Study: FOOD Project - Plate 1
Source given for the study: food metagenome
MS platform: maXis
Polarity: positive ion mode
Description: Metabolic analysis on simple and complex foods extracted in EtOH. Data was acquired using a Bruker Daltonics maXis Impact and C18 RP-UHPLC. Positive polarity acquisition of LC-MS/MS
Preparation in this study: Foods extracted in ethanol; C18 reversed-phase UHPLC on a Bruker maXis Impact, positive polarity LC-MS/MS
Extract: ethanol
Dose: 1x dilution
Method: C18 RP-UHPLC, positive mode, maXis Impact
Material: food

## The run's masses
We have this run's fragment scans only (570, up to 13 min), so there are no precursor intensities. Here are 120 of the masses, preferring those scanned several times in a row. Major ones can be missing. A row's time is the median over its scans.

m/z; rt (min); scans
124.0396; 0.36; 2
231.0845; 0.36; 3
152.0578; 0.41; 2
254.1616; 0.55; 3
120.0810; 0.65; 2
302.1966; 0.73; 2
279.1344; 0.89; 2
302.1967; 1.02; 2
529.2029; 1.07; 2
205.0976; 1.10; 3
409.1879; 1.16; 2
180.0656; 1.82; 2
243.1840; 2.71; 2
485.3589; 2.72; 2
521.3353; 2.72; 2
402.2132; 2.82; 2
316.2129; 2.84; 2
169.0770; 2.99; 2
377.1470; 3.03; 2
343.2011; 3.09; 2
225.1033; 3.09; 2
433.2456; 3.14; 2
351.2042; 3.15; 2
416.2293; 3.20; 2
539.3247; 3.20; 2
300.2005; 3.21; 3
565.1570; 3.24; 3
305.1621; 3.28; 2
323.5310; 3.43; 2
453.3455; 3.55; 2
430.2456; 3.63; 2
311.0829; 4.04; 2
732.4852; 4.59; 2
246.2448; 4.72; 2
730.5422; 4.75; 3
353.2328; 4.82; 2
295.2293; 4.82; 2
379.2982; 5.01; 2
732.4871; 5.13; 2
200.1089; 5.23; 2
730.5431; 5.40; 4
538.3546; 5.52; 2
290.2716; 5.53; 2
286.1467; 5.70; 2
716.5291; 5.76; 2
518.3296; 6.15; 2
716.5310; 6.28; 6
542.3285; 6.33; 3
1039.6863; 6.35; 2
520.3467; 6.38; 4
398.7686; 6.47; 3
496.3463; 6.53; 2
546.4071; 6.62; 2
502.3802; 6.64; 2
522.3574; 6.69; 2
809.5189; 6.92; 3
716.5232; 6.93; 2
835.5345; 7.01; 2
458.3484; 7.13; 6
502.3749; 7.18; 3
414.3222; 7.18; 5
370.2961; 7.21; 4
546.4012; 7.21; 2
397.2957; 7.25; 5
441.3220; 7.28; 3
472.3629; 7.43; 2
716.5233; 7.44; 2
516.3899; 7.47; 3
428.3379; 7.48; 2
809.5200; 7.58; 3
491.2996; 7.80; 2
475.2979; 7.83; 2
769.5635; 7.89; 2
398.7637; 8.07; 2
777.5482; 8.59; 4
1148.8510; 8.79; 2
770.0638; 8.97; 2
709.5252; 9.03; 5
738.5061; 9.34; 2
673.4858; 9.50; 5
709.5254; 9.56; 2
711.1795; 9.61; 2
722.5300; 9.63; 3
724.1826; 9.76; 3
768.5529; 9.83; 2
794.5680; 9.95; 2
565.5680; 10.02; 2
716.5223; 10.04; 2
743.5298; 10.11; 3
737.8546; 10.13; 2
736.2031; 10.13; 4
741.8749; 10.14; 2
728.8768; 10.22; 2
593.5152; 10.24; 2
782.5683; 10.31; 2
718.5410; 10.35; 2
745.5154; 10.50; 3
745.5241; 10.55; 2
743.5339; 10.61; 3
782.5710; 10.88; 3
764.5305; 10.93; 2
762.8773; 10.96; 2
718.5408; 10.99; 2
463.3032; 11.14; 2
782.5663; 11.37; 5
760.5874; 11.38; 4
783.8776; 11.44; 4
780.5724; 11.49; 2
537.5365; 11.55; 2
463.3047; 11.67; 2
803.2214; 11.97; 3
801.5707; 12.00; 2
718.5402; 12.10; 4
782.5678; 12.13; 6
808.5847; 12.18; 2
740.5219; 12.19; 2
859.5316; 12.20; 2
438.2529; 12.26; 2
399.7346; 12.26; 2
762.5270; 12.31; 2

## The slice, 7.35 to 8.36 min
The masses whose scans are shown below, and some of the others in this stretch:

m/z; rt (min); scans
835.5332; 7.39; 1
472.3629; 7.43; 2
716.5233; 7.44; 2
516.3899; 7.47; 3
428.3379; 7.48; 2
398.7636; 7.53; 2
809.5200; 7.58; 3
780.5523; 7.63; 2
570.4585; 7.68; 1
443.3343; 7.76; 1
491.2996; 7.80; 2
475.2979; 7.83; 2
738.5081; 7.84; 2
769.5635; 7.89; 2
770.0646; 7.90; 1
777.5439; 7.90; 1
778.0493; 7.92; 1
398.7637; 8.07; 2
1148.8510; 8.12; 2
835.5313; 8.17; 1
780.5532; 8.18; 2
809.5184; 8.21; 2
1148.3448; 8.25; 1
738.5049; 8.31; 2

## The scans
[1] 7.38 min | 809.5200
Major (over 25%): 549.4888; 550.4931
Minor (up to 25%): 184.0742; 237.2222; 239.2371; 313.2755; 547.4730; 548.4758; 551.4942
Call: Ion C41H78O13P+, likely [M+H]+ of C41H77O13P; structure open. Estimated probability 0.92.
Annotated peaks:
  237.2222 C16H29O+
  239.2371 C16H31O+
  547.4730 C35H63O4+
  549.4888 C35H65O4+

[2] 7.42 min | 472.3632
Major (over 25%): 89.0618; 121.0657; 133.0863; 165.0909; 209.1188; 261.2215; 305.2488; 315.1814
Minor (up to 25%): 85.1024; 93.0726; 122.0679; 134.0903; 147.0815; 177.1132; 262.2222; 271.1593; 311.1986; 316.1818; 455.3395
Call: Low-mass fragments fit 121.0657 C8H9O+, 85.1024 C6H13+.

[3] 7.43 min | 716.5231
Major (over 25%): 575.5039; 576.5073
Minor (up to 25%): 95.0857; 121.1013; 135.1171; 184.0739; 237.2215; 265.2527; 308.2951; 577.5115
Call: The ion is C39H75NO8P+. Estimated probability 1.00. Likely class: Glycerophospholipids.
Annotated peaks:
  184.0739 C5H15NO4P+
  237.2215 C16H29O+
  265.2527 C18H33O+
  308.2951 C20H38NO+
  575.5039 C37H67O4+

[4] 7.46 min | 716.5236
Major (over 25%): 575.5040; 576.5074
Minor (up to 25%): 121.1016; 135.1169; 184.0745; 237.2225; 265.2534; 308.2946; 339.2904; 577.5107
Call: The ion is C39H75NO8P+. Estimated probability 1.00.
Annotated peaks:
  135.1169 C10H15+
  184.0745 C5H15NO4P+
  237.2225 C16H29O+
  265.2534 C18H33O+
  308.2946 C20H38NO+
  575.5040 C37H67O4+

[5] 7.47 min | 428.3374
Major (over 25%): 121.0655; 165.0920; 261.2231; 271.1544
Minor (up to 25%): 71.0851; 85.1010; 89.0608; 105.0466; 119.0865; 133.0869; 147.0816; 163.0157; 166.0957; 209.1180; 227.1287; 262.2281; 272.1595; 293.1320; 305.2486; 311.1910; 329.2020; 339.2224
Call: Ion C24H46NO5+, likely [M+NH4]+ of C24H42O5; structure open. Estimated probability 0.88.
Annotated peaks:
  71.0851 C5H11+
  85.1010 C6H13+
  119.0865 C9H11+
  121.0655 C8H9O+
  147.0816 C10H11O+
  165.0920 C10H13O2+
  209.1180 C12H17O3+
  227.1287 C12H19O4+
  271.1544 C14H23O5+

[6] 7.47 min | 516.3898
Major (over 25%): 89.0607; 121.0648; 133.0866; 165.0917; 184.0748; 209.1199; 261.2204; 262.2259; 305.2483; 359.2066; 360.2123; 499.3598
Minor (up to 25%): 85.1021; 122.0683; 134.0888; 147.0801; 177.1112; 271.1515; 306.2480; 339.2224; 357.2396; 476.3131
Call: Low-mass fragments fit 89.0607 C4H9O2+, 85.1021 C6H13+.

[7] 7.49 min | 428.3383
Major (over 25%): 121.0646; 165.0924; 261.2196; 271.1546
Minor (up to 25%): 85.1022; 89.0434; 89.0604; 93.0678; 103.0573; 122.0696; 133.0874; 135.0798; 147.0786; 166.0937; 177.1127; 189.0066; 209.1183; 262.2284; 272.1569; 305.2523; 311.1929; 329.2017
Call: The ion is C24H46NO5+. Estimated probability 0.97.
Annotated peaks:
  85.1022 C6H13+
  121.0646 C8H9O+
  135.0798 C9H11O+
  165.0924 C10H13O2+
  209.1183 C12H17O3+
  262.2284 C18H30O+•
  271.1546 C14H23O5+

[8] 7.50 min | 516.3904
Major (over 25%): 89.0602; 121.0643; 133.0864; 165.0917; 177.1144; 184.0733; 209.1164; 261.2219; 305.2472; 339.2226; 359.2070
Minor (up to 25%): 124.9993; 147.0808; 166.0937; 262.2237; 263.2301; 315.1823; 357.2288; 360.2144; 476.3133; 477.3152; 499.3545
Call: Low-mass fragments fit 89.0602 C4H9O2+.

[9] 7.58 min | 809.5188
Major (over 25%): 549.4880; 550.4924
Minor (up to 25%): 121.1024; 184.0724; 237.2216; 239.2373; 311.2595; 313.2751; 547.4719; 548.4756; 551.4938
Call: Ion C41H78O13P+, likely [M+H]+ of C41H77O13P; structure open. Estimated probability 0.92.
Annotated peaks:
  237.2216 C16H29O+
  239.2373 C16H31O+
  313.2751 C19H37O3+
  547.4719 C35H63O4+
  549.4880 C35H65O4+

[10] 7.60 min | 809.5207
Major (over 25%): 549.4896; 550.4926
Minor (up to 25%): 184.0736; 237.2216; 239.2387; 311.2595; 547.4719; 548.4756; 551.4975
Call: Ion C41H78O13P+, likely [M+H]+ of C41H77O13P; structure open. Estimated probability 0.92.
Annotated peaks:
  237.2216 C16H29O+
  239.2387 C16H31O+
  547.4719 C35H63O4+
  549.4896 C35H65O4+

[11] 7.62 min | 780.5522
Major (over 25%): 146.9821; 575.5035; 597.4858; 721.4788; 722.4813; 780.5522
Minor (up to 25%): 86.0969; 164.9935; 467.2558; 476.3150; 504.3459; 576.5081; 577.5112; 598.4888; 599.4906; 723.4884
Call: Ion C42H80NNaO8P+, likely [M+Na]+ of C42H80NO8P; structure open. Estimated probability 0.74. Likely class: Glycerophospholipids.
Annotated peaks:
  86.0969 C5H12N+
  146.9821 C2H5NaO4P+
  164.9935 C2H7NaO5P+
  467.2558 C23H41NaO6P+
  721.4788 C39H71NaO8P+ (C3H9N lost)
  780.5522 precursor

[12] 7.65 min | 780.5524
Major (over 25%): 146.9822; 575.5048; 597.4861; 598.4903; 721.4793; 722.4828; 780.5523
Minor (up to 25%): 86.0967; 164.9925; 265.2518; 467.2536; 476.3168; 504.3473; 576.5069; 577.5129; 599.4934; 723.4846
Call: Ion C42H80NNaO8P+, likely [M+Na]+ of C42H80NO8P; structure open. Estimated probability 0.74. Likely class: Glycerophospholipids.
Annotated peaks:
  86.0967 C5H12N+
  146.9822 C2H5NaO4P+
  164.9925 C2H7NaO5P+
  467.2536 C23H41NaO6P+
  721.4793 C39H71NaO8P+ (C3H9N lost)
  780.5523 precursor

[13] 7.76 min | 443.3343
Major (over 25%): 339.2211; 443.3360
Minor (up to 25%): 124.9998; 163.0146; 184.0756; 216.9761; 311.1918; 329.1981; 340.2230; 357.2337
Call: Ion formula probably C23H48NaO6+. Another ion of the same compound would help confirm this.

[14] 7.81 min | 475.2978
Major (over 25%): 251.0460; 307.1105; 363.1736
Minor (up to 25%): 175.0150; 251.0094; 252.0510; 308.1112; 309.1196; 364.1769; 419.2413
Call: Ion C28H44O4P+, likely [M+H]+ of C28H43O4P; structure open. Estimated probability 0.90.
Annotated peaks:
  175.0150 C6H8O4P+
  251.0460 C12H12O4P+
  307.1105 C16H20O4P+
  363.1736 C20H28O4P+

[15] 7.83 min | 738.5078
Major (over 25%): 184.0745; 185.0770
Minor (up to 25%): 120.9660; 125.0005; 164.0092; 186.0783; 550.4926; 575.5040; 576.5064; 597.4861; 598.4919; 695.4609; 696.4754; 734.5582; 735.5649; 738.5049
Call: Ion formula probably C39H74NNaO8P+. Estimated probability 0.78.
Annotated peaks:
  164.0092 C2H8NNaO4P+
  597.4861 C37H66NaO4+
  695.4609 C37H69NaO8P+ (C2H5N lost)
  738.5049 precursor

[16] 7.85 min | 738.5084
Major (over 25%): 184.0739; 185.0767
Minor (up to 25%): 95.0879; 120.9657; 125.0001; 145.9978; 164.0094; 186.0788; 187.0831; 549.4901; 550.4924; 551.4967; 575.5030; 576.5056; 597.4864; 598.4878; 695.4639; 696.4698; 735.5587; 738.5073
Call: Ion formula probably C39H74NNaO8P+. Estimated probability 0.78.
Annotated peaks:
  164.0094 C2H8NNaO4P+
  597.4864 C37H66NaO4+
  695.4639 C37H69NaO8P+ (C2H5N lost)
  738.5073 precursor

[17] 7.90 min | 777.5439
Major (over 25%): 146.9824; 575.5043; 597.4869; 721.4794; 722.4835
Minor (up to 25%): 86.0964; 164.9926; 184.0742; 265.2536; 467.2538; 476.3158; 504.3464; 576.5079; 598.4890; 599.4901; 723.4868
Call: Precursor loses C4H8 to 721.4794. Low-mass fragments fit 86.0964 C5H12N+.

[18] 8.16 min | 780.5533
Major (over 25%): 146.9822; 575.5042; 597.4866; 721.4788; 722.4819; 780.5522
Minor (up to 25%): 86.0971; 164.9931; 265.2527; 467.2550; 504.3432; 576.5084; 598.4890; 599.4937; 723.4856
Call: The ion is C42H80NNaO8P+. Estimated probability 0.98. Likely class: Glycerophospholipids.
Annotated peaks:
  86.0971 C5H12N+
  146.9822 C2H5NaO4P+
  164.9931 C2H7NaO5P+
  467.2550 C23H41NaO6P+
  721.4788 C39H71NaO8P+ (C3H9N lost)

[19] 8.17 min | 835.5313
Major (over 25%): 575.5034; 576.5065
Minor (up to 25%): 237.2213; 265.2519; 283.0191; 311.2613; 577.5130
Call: Ion C43H80O13P+, likely [M+H]+ of C43H79O13P; structure open. Estimated probability 0.91. Likely class: Glycerophospholipids.
Annotated peaks:
  237.2213 C16H29O+
  265.2519 C18H33O+
  575.5034 C37H67O4+

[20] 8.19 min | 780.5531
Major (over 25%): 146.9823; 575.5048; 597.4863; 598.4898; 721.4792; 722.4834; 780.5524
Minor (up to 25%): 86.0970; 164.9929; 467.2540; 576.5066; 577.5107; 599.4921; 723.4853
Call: The ion is C42H80NNaO8P+. Estimated probability 0.98. Likely class: Glycerophospholipids.
Annotated peaks:
  86.0970 C5H12N+
  146.9823 C2H5NaO4P+
  164.9929 C2H7NaO5P+
  467.2540 C23H41NaO6P+
  721.4792 C39H71NaO8P+ (C3H9N lost)

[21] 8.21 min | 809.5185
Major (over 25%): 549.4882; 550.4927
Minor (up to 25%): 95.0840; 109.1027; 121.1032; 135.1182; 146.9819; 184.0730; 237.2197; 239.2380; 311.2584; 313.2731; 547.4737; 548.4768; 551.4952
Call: Ion C41H78O13P+, likely [M+H]+ of C41H77O13P; structure open. Estimated probability 0.92. Likely class: Glycerophospholipids.
Annotated peaks:
  239.2380 C16H31O+
  311.2584 C19H35O3+
  313.2731 C19H37O3+
  547.4737 C35H63O4+
  549.4882 C35H65O4+

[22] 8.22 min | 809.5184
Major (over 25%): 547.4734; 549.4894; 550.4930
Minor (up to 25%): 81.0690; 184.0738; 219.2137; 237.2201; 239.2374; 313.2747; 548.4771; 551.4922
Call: Ion C41H78O13P+, likely [M+H]+ of C41H77O13P; structure open. Estimated probability 0.92.
Annotated peaks:
  239.2374 C16H31O+
  547.4734 C35H63O4+
  549.4894 C35H65O4+

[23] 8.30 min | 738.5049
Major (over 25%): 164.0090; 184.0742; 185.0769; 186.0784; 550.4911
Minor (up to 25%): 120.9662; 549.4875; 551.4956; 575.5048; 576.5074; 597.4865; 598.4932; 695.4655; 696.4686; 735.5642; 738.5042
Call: Ion formula probably C39H74NNaO8P+. Estimated probability 0.59.
Annotated peaks:
  164.0090 C2H8NNaO4P+
  597.4865 C37H66NaO4+
  598.4932 C33H70NNaO4P+
  695.4655 C37H69NaO8P+ (C2H5N lost)
  738.5042 precursor

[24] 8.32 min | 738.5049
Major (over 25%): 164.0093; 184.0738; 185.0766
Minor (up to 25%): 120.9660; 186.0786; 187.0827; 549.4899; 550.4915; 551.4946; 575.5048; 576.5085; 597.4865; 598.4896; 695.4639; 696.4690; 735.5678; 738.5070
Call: Ion formula probably C39H74NNaO8P+. Estimated probability 0.56.
Annotated peaks:
  164.0093 C2H8NNaO4P+
  597.4865 C37H66NaO4+
  695.4639 C37H69NaO8P+ (C2H5N lost)
  738.5070 precursor

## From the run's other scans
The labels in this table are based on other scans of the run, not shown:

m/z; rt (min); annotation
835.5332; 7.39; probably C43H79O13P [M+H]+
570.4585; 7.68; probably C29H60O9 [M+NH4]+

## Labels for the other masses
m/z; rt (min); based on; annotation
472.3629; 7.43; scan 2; unknown
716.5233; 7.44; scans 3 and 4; C39H75NO8P+
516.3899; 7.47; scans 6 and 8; unknown
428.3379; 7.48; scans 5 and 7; probably C24H42O5 [M+NH4]+
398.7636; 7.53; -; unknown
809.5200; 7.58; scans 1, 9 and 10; probably C41H77O13P [M+H]+
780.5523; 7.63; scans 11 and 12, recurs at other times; probably C42H80NO8P [M+Na]+ (perhaps background, or a peak's tail)
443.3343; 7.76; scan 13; tentatively C23H48NaO6+
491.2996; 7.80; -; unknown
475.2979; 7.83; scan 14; probably C28H43O4P [M+H]+
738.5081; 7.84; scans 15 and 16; tentatively C39H74NNaO8P+
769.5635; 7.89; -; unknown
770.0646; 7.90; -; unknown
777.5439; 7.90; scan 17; unknown
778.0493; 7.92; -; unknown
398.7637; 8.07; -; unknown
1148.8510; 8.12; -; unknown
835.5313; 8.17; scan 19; probably C43H79O13P [M+H]+
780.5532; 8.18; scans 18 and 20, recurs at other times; C42H80NNaO8P+ (perhaps background, or a peak's tail)
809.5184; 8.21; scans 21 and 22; probably C41H77O13P [M+H]+
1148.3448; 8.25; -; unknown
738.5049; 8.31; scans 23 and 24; tentatively C39H74NNaO8P+